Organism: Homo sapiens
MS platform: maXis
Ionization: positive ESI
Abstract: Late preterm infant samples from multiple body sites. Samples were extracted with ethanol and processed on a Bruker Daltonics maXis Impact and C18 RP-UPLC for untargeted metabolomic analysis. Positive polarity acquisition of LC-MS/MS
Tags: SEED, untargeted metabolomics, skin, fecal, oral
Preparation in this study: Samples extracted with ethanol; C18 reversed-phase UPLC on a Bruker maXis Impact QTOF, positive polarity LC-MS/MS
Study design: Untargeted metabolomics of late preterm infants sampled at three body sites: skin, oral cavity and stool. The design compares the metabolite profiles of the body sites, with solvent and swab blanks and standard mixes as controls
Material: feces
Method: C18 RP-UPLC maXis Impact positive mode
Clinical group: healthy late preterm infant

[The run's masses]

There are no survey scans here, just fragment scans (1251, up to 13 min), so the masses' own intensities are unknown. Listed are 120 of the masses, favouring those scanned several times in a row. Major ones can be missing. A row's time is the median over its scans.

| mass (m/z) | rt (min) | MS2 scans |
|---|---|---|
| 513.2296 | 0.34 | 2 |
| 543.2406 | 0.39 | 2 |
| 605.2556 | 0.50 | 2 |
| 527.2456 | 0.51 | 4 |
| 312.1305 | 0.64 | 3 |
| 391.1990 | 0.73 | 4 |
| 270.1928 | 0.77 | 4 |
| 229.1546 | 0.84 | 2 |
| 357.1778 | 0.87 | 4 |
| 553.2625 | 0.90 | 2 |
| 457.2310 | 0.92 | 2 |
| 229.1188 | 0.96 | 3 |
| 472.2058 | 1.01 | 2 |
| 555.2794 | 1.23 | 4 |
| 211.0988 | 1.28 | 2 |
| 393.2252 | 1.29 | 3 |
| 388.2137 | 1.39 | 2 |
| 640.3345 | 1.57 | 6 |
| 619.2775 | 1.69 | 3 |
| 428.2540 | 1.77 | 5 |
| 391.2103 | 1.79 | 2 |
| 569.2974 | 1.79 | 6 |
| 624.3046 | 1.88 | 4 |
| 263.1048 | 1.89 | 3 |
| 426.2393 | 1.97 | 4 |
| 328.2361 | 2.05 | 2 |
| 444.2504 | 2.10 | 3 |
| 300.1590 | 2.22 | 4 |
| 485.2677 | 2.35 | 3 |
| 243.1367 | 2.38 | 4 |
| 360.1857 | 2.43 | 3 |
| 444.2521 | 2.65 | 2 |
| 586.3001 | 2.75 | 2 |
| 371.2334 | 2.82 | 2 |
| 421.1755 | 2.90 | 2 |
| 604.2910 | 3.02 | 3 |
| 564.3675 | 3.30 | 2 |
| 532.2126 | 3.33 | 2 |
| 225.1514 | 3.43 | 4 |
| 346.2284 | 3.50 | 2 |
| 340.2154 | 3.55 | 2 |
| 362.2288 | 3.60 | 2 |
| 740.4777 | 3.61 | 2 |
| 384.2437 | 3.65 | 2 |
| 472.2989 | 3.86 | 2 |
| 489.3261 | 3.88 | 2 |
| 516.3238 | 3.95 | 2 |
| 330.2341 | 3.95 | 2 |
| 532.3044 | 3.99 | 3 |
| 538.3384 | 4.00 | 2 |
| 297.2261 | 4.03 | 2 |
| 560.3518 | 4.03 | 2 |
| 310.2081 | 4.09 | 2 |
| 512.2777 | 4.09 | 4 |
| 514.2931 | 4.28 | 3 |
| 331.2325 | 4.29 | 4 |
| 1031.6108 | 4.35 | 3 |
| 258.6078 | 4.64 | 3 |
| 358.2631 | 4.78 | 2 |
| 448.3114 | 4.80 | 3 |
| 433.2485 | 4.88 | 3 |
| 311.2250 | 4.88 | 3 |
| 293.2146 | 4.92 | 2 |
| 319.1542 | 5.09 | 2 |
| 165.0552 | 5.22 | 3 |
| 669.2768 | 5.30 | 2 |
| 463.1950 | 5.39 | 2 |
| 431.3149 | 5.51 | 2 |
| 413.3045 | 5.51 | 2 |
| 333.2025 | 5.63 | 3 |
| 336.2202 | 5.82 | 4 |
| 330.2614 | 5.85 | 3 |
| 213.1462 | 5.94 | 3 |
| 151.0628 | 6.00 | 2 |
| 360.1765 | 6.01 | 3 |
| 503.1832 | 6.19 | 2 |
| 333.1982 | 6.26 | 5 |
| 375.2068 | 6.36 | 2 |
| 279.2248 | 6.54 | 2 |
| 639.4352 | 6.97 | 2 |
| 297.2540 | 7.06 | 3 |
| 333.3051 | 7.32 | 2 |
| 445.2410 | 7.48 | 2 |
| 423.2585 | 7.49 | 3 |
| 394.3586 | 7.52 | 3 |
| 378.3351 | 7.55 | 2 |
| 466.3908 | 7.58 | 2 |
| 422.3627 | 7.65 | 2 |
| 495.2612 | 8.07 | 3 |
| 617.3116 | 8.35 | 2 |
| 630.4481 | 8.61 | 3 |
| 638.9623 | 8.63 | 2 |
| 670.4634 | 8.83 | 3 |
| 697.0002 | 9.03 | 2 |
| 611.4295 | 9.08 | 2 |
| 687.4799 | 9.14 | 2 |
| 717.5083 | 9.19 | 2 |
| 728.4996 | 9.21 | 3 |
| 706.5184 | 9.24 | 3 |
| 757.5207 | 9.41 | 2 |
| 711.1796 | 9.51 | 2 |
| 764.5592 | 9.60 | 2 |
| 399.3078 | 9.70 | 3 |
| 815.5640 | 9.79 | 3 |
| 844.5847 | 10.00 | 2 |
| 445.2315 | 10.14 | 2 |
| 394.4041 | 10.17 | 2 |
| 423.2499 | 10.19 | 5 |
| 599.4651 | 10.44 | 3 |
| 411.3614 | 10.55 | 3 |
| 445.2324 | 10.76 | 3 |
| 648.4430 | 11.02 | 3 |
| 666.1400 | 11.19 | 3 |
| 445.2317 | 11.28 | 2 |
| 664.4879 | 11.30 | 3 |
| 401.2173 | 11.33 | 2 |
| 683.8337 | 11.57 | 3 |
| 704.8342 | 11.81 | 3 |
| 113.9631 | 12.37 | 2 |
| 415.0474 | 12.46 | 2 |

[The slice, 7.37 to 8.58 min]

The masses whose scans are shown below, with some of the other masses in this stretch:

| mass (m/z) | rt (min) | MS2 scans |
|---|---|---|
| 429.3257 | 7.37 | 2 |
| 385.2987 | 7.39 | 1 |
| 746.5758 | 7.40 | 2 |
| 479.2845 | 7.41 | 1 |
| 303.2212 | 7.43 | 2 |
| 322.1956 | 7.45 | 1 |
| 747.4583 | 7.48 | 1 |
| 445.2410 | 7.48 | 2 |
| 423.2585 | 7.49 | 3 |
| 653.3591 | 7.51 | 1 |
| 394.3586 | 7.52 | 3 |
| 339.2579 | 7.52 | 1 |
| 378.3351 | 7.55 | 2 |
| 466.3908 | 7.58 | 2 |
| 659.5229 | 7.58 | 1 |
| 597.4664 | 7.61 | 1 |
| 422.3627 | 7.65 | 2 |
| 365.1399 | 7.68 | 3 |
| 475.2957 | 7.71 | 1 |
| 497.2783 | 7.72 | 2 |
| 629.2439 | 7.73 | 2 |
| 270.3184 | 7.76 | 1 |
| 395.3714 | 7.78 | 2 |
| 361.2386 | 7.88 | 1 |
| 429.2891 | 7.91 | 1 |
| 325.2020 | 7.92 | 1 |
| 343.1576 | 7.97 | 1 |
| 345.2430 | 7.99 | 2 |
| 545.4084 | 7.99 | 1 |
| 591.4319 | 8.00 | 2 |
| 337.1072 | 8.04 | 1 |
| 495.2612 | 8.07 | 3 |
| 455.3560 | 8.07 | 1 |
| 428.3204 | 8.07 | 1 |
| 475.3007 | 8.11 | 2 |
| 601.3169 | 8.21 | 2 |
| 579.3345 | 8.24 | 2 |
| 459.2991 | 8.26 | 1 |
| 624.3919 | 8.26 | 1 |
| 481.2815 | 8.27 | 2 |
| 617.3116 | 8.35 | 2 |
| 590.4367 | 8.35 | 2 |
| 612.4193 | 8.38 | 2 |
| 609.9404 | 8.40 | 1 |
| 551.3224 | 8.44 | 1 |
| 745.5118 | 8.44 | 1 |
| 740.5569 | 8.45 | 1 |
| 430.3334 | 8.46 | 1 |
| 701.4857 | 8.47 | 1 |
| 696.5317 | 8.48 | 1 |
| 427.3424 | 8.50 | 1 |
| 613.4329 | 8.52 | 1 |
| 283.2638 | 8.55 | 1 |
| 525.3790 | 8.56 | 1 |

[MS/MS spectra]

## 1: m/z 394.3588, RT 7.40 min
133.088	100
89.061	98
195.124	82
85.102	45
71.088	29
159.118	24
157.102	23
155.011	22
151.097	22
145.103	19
Small ions: 89.061 C4H9O2+, 85.102 C6H13+. Often a marker: 89.061 (polyethylene glycol unit); isomers are possible. No confident formula. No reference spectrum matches.

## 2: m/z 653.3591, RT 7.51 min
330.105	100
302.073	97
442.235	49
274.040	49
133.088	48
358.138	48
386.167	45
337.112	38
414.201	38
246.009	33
No confident formula. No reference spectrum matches.

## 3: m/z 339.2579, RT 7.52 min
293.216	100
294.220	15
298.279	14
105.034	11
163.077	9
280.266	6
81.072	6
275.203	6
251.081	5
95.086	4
Mass differences fit C2H6O to 293.216. Small ions: 81.072 C6H9+. No confident formula. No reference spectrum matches.

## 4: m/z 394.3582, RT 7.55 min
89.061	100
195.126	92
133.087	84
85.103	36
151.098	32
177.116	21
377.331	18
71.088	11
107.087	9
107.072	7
Likely formula C21H44O5 ([M+NH4]+, ion C21H48NO5+). Class: Organooxygen compounds.
Peak assignments: 85.103 = C6H13+; 107.072 = C4H11O3+; 107.087 = C8H11+; 151.098 = C6H15O4+
Candidates for C21H44O5 [M+NH4]+, with the chance of each: 0.13 2-[2-[2-(2-tridecoxyethoxy)ethoxy]ethoxy]ethanol, CCCCCCCCCCCCCOCCOCCOCCOCCO; 0.06 2-[2-[2-(2-tridecan-7-yloxyethoxy)ethoxy]ethoxy]ethanol, CCCCCCC(CCCCCC)OCCOCCOCCOCCO; 0.04 CCCCCCCCCCCC(C)OCCOCCOCCOCCO (in silico); 0.77 not listed

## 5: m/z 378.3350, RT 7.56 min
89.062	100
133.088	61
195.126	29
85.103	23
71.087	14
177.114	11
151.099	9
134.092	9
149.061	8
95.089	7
Small ions: 89.062 C4H9O2+, 85.103 C6H13+, 71.087 C5H11+. Often a marker: 89.062 (polyethylene glycol unit); isomers are possible. No confident formula. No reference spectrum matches.

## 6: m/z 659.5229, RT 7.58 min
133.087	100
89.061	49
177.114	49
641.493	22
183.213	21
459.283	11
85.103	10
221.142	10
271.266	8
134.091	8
Best ion formula, uncertain: C39H72NaO6+.
Peak assignments: 85.103 = C6H13+; 271.266 = C17H35O2+

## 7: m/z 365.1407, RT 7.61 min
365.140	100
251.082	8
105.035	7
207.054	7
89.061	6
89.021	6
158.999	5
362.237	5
Best ion formula, uncertain: C20H22NaO5+. This scan alone may not settle the call.

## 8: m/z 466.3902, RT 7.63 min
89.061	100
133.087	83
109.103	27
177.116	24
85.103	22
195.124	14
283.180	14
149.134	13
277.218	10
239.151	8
Small ions: 149.134 C11H17+, 109.103 C8H13+, 89.061 C4H9O2+, 85.103 C6H13+. Often a marker: 89.061 (polyethylene glycol unit); isomers are possible. No confident formula. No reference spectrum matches.

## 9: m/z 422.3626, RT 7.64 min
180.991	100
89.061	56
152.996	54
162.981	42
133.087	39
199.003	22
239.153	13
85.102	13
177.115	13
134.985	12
Small ions: 89.061 C4H9O2+, 85.102 C6H13+. Often a marker: 89.061 (polyethylene glycol unit); isomers are possible. No confident formula. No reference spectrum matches.

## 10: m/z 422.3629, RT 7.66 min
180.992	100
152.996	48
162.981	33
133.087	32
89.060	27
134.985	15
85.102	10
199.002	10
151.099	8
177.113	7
Small ions: 89.060 C4H9O2+, 85.102 C6H13+. Often a marker: 89.060 (polyethylene glycol unit); isomers are possible. No confident formula. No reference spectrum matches.

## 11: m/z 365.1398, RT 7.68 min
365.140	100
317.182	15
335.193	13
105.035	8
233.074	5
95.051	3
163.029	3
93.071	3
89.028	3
Best ion formula, uncertain: C20H22NaO5+. This scan alone may not settle the call.

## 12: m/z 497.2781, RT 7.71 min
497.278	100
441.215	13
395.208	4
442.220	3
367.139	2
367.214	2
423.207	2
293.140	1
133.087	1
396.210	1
Best ion formula, uncertain: C24H42NaO9+. This scan alone may not settle the call.
Peak assignments: 133.087 = C6H13O3+; 367.139 = C16H24NaO8+; 367.214 = C20H31O6+; 441.215 = C20H34NaO9+ (loss of C4H8)

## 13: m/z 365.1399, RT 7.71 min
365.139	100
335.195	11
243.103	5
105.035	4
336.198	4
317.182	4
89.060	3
Best ion formula, uncertain: C20H22NaO5+. This scan alone may not settle the call.

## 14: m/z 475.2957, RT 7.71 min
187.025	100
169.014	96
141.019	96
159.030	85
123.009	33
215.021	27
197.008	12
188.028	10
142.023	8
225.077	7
Likely formula C24H42O9 ([M+H]+, ion C24H43O9+). This scan alone may not settle the call.
Peak assignments: 141.019 = C6H5O4+; 159.030 = C6H7O5+; 169.014 = C7H5O5+; 187.025 = C7H7O6+; 197.008 = C8H5O6+; 215.021 = C8H7O7+; 225.077 = C11H13O5+

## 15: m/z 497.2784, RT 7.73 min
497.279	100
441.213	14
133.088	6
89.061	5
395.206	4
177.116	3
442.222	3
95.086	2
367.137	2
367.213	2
Elutes with scan 14, and together they fit one molecule, C24H42O9, as [M+H]+ there and [M+Na]+ here. Without that clue: Mass differences fit C4H8 to 441.213. Small ions: 89.061 C4H9O2+. Often a marker: 89.061 (polyethylene glycol unit); isomers are possible. Ranked ion formulas (unconfirmed): C26H41O9+ 0.11. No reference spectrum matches.

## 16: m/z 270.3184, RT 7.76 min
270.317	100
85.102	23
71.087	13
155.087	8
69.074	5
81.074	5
Best ion formula, uncertain: C18H40N+. This scan alone may not settle the call.
Peak assignments: 71.087 = C5H11+; 85.102 = C6H13+; 270.317 = precursor

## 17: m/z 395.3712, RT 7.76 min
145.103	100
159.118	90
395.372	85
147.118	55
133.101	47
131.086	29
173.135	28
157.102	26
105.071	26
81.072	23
Best ion formula, uncertain: C29H47+. Class: Steroids and steroid derivatives. This scan alone may not settle the call.
Peak assignments: 81.072 = C6H9+; 105.071 = C8H9+; 131.086 = C10H11+; 133.101 = C10H13+; 145.103 = C11H13+; 147.118 = C11H15+; 157.102 = C12H13+; 159.118 = C12H15+

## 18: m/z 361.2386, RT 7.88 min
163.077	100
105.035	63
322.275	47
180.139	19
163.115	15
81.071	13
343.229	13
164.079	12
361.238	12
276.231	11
Best ion formula, uncertain: C22H33O4+.
Peak assignments: 81.071 = C6H9+; 105.035 = C7H5O+; 163.077 = C10H11O2+; 343.229 = C22H31O3+ (loss of H2O); 361.238 = precursor

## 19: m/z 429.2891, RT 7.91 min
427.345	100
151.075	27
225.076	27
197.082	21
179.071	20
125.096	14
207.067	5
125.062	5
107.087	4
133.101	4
Best ion formula, uncertain: C23H41O7+. This scan alone may not settle the call.
Peak assignments: 107.087 = C8H11+; 125.062 = C7H9O2+; 125.096 = C8H13O+; 133.101 = C10H13+; 151.075 = C9H11O2+; 179.071 = C10H11O3+; 197.082 = C10H13O4+; 207.067 = C11H11O4+; 225.076 = C11H13O5+

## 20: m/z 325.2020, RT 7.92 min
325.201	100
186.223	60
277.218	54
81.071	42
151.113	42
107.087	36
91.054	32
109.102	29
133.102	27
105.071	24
Small ions: 109.102 C8H13+, 107.087 C8H11+, 81.071 C6H9+. No confident formula. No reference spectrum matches.

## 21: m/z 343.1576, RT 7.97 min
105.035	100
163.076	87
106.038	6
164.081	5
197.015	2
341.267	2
[M+H]+ of C20H22O5; best candidate, uncertain: Di(propylene glycol) dibenzoate, CC(COCC(C)OC(=O)c1ccccc1)OC(=O)c1ccccc1.
Peak assignments: 105.035 = C7H5O+; 163.076 = C10H11O2+
Candidates for C20H22O5 [M+H]+, with the chance of each: 0.61 Di(propylene glycol) dibenzoate, CC(COCC(C)OC(=O)c1ccccc1)OC(=O)c1ccccc1; 0.11 2-(2-benzoyloxypropoxy)propyl benzoate, CC(COC(=O)c1ccccc1)OCC(C)OC(=O)c1ccccc1; 0.10 3-(3-benzoyloxypropoxy)propyl benzoate, O=C(OCCCOCCCOC(=O)c1ccccc1)c1ccccc1; 0.09 2-(1-benzoyloxypropan-2-yloxy)propyl benzoate, CC(COC(=O)c1ccccc1)OC(C)COC(=O)c1ccccc1; 0.09 not listed

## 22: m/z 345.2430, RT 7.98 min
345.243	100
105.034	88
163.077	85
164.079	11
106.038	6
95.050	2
Best ion formula, uncertain: C20H34NaO3+. Another ion of the same compound would help confirm this.
Peak assignments: 105.034 = C7H5O+; 163.077 = C10H11O2+; 345.243 = precursor

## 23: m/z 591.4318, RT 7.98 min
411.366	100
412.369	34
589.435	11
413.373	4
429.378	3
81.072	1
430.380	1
Likely formula C35H58O7 ([M+H]+, ion C35H59O7+). This scan alone may not settle the call.
Peak assignments: 411.366 = C29H47O+
Candidates for C35H58O7 [M+H]+, with the chance of each: 0.34 CCC(CCC(C)C1CCC2C3C(=O)C=C4CC(OC5OC(CO)C(O)C(O)C5O)CCC4(C)C3CCC12C)C(C)C; 0.66 not listed

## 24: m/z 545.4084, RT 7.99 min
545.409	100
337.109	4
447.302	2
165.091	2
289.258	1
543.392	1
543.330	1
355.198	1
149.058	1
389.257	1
Best ion formula, uncertain: C28H58NaO8+. Another ion of the same compound would help confirm this.

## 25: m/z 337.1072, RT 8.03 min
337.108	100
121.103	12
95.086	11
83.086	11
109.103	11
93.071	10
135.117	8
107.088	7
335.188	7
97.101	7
[M+Na]+ of C18H18O5, probably Diethylene glycol dibenzoate, O=C(OCCOCCOC(=O)c1ccccc1)c1ccccc1. Another ion of the same compound would help confirm this.
Peak assignments: 83.086 = C6H11+; 93.071 = C7H9+; 95.086 = C7H11+; 97.101 = C7H13+; 121.103 = C9H13+; 135.117 = C10H15+; 337.108 = precursor

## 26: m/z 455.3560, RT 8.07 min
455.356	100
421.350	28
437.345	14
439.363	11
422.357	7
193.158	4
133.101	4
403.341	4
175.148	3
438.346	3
Ion formula C30H47O3+; adduct and structure open. This scan alone may not settle the call.

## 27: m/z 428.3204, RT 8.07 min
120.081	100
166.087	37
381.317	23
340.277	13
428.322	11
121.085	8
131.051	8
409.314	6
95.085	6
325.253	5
Ranked ion formulas (unconfirmed): C24H46NO3S+ 0.57; C27H42NO3+ 0.11. If right, neutral C24H45NO3S, [M+H]+. Assuming C24H46NO3S+: fragments: 325.253 C20H37OS+, 166.087 C9H12NO2+, 120.081 C8H10N+, 95.085 C7H11+. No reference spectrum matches. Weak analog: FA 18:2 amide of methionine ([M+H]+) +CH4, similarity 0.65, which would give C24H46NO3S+.

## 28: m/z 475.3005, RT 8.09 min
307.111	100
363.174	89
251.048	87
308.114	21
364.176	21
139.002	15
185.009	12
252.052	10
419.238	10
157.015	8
Likely formula C28H43O4P ([M+H]+, ion C28H44O4P+). Class: Organic phosphoric acids and derivatives.
Peak assignments: 307.111 = C16H20O4P+; 363.174 = C20H28O4P+; 419.238 = C24H36O4P+ (loss of C4H8)

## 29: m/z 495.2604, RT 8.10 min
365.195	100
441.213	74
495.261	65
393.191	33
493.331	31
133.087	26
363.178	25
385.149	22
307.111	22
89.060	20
Best ion formula, uncertain: C30H40O4P+. This scan alone may not settle the call. Some main peaks are unassigned, so the spectrum may be mixed.

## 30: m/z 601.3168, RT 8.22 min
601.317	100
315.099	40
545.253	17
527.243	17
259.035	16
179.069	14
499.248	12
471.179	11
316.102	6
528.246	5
Likely formula C28H51O10P ([M+Na]+, ion C28H51NaO10P+). This scan alone may not settle the call.
Peak assignments: 471.179 = C20H33NaO9P+; 527.243 = C24H41NaO9P+ (loss of C4H10O); 545.253 = C24H43NaO10P+ (loss of C4H8); 601.317 = precursor

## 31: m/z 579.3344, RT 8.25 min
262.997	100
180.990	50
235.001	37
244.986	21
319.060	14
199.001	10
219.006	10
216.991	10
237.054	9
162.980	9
Comes out with scan 30, and together they fit one molecule, C28H51O10P, as [M+Na]+ there and [M+H]+ here. That would make the ion C28H52O10P+.

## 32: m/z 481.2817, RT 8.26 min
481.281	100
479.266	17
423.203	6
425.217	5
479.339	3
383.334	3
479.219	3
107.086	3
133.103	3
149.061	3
Best ion formula, uncertain: C32H37N2O2+. This scan alone may not settle the call.

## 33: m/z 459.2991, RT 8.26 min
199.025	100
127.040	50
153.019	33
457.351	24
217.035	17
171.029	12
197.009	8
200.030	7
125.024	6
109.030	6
Likely formula C24H42O8 ([M+H]+, ion C24H43O8+). This scan alone may not settle the call.
Peak assignments: 109.030 = C6H5O2+; 125.024 = C6H5O3+; 127.040 = C6H7O3+; 153.019 = C7H5O4+; 171.029 = C7H7O5+; 197.009 = C8H5O6+; 199.025 = C8H7O6+; 217.035 = C8H9O7+
Candidates for C24H42O8 [M+H]+, with the chance of each: 0.30 tetrabutyl butane-1,2,3,4-tetracarboxylate, CCCCOC(=O)CC(C(=O)OCCCC)C(CC(=O)OCCCC)C(=O)OCCCC; 0.10 tetrakis(2-methylpropyl) butane-1,2,3,4-tetracarboxylate, CC(C)COC(=O)CC(C(=O)OCC(C)C)C(CC(=O)OCC(C)C)C(=O)OCC(C)C; 0.04 tetrabutan-2-yl butane-1,2,3,4-tetracarboxylate, CCC(C)OC(=O)CC(C(=O)OC(C)CC)C(CC(=O)OC(C)CC)C(=O)OC(C)CC; 0.03 tetratert-butyl butane-1,2,3,4-tetracarboxylate, CC(C)(C)OC(=O)CC(C(=O)OC(C)(C)C)C(CC(=O)OC(C)(C)C)C(=O)OC(C)(C)C; 0.53 not listed

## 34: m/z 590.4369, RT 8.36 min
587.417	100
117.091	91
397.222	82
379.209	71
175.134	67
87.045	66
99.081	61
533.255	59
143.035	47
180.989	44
Small ions: 87.045 C4H7O2+. No confident formula. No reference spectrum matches.

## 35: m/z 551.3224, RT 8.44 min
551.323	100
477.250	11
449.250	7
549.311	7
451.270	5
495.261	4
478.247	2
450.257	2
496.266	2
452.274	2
Best ion formula, uncertain: C33H44FN2O4+. This scan alone may not settle the call.
Peak assignments: 449.250 = C29H34FO3+; 450.257 = C32H33FN+; 451.270 = C31H35N2O+; 477.250 = C29H34FN2O3+ (loss of C4H10O); 495.261 = C29H36FN2O4+ (loss of C4H8); 551.323 = precursor
Candidates for C33H43FN2O4 [M+H]+, with the chance of each: 0.27 Cc1nc2c(cc(C3CCC(C)(C)CC3)n2C)c(-c2cc(F)c3c(c2C)CCCO3)c1C(OC(C)(C)C)C(=O)O; 0.73 not listed

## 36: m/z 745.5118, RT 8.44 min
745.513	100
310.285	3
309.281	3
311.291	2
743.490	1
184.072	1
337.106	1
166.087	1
Best ion formula, uncertain: C38H74NaO12+. Another ion of the same compound would help confirm this.
Peak assignments: 309.281 = C20H37O2+; 311.291 = C20H39O2+; 745.513 = precursor

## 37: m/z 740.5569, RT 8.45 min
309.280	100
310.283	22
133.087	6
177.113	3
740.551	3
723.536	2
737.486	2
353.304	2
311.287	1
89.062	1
Likely formula C38H74O12 ([M+NH4]+, ion C38H78NO12+). This scan alone may not settle the call.
Peak assignments: 133.087 = C6H13O3+; 309.280 = C20H37O2+; 740.551 = precursor
Candidates for C38H74O12 [M+NH4]+, with the chance of each: 0.18 CCCCCCCCC=CCCCCCCCC(=O)OCCOCCOCCOCCOCCOCCOCCOCCOCCOCCO (in silico); 0.82 not listed

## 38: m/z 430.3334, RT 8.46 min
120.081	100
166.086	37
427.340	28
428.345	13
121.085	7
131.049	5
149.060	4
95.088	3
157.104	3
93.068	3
Tentatively the lipid FA 18:1 amide of phenylalanine (C27H43NO3, [M+H]+). This scan alone may not settle the call.
Peak assignments: 120.081 = C8H10N+; 131.049 = C9H7O+; 149.060 = C9H9O2+; 166.086 = C9H12NO2+

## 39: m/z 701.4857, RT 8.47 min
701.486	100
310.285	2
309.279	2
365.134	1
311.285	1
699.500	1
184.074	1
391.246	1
Tentatively CCCCCCCCC=CCCCCCCCC(=O)OCCOCCOCCOCCOCCOCCOCCOCCOCCO or a related isomer (C36H70O11, [M+Na]+).

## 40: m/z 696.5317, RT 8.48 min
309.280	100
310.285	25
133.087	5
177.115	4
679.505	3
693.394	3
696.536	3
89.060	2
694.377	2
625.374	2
Comes out with scan 39, and the two masses fit one molecule, C36H70O11, as [M+Na]+ there and [M+NH4]+ here. Tentatively CCCCCCCCC=CCCCCCCCC(=O)OCCOCCOCCOCCOCCOCCOCCOCCOCCO or a related isomer (C36H70O11, [M+NH4]+).
Peak assignments: 133.087 = C6H13O3+; 309.280 = C20H37O2+

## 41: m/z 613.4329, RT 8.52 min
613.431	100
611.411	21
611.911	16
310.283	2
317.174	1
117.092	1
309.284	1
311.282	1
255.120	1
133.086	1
Best ion formula, uncertain: C32H62NaO9+. Another ion of the same compound would help confirm this.

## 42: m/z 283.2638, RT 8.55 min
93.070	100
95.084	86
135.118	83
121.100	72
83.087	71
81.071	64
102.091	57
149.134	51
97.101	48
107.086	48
Likely formula C18H34O2 ([M+H]+, ion C18H35O2+).
Peak assignments: 81.071 = C6H9+; 83.087 = C6H11+; 93.070 = C7H9+; 95.084 = C7H11+; 97.101 = C7H13+; 107.086 = C8H11+; 121.100 = C9H13+; 135.118 = C10H15+; 149.134 = C11H17+

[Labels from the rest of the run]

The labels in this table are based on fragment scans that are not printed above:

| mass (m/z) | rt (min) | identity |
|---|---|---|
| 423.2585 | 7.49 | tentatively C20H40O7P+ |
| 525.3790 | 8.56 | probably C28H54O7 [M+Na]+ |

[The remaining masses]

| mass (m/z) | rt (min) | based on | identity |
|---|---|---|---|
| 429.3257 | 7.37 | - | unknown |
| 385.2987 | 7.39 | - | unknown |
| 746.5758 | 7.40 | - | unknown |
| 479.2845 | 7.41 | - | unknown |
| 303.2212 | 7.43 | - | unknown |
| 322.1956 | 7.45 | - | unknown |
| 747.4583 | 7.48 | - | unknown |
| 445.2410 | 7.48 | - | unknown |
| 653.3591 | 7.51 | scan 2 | unknown |
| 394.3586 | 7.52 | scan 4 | probably C21H44O5 [M+NH4]+ |
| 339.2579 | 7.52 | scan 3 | unknown |
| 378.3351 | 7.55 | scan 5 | unknown |
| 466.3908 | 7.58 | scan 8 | unknown |
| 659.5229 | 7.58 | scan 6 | tentatively C39H72NaO6+ |
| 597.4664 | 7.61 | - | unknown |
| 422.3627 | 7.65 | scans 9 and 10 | unknown |
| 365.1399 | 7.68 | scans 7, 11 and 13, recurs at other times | tentatively C20H22NaO5+ (perhaps background, or a peak's tail) |
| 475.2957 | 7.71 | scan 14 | probably C24H42O9 [M+H]+ |
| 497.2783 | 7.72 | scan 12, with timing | probably [M+Na]+ of the molecule that gives 475.2957 (C24H42O9) |
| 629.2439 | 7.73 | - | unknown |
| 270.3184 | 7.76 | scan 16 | tentatively C18H40N+ |
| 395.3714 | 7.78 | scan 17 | tentatively C29H47+ |
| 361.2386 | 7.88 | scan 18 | tentatively C22H33O4+ |
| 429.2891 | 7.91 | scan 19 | tentatively C23H41O7+ |
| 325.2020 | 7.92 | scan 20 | unknown |
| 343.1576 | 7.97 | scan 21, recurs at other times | tentatively Di(propylene glycol) dibenzoate, C20H22O5 [M+H]+, usually a lab contaminant (perhaps background, or a peak's tail) |
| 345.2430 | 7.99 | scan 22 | tentatively C20H34NaO3+ |
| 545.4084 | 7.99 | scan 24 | tentatively C28H58NaO8+ |
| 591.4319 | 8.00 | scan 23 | probably C35H58O7 [M+H]+ |
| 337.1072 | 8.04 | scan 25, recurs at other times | likely Diethylene glycol dibenzoate, C18H18O5 [M+Na]+, usually a lab contaminant (perhaps background, or a peak's tail) |
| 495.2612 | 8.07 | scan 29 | tentatively C30H40O4P+ (the spectrum may be mixed) |
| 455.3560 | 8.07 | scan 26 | probably C30H47O3+ |
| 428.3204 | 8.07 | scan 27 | unknown |
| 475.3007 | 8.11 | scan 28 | probably C28H43O4P [M+H]+ |
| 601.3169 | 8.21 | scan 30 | probably C28H51O10P [M+Na]+ |
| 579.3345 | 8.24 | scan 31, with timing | probably [M+H]+ of the molecule that gives 601.3169 (C28H51O10P) |
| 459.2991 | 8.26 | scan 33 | probably C24H42O8 [M+H]+ |
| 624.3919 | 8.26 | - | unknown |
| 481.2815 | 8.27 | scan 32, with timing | tentatively C32H37N2O2+, though it may just be [M+Na]+ of the molecule that gives 459.2991 (C24H42O8) |
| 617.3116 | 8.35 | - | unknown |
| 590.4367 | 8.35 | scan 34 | unknown |
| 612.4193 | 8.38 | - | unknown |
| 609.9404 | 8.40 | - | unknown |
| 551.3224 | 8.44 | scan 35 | tentatively C33H44FN2O4+ |
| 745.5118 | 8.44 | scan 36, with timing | probably [M+Na]+ of the molecule that gives 740.5569 (C38H74O12) |
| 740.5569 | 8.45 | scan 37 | probably C38H74O12 [M+NH4]+ |
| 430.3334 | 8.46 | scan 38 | tentatively FA 18:1 amide of phenylalanine, C27H43NO3 [M+H]+ |
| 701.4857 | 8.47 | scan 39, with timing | probably [M+Na]+ of the molecule that gives 696.5317 (C36H70O11), usually a lab contaminant |
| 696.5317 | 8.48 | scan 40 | tentatively CCCCCCCCC=CCCCCCCCC(=O)OCCOCCOCCOCCOCCOCCOCCOCCOCCO or an isomer, C36H70O11 [M+NH4]+, usually a lab contaminant |
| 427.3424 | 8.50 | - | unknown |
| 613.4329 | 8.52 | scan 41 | tentatively C32H62NaO9+ |
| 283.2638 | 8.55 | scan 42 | probably C18H34O2 [M+H]+ |

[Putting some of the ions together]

- At 7.71 min, 2 masses probably come from one molecule, C24H42O9: 475.2957 [M+H]+ and 497.2783 [M+Na]+.
- At 8.21 min, 2 masses probably come from one molecule, C28H51O10P: 601.3169 [M+Na]+ and 579.3345 [M+H]+.
- At 8.45 min, 2 masses probably come from one molecule, C38H74O12: 740.5569 [M+NH4]+ and 745.5118 [M+Na]+.
- At 8.48 min, 2 masses probably come from one molecule, tentatively CCCCCCCCC=CCCCCCCCC(=O)OCCOCCOCCOCCOCCOCCOCCOCCOCCO or an isomer (C36H70O11), usually a lab contaminant: 696.5317 [M+NH4]+ and 701.4857 [M+Na]+.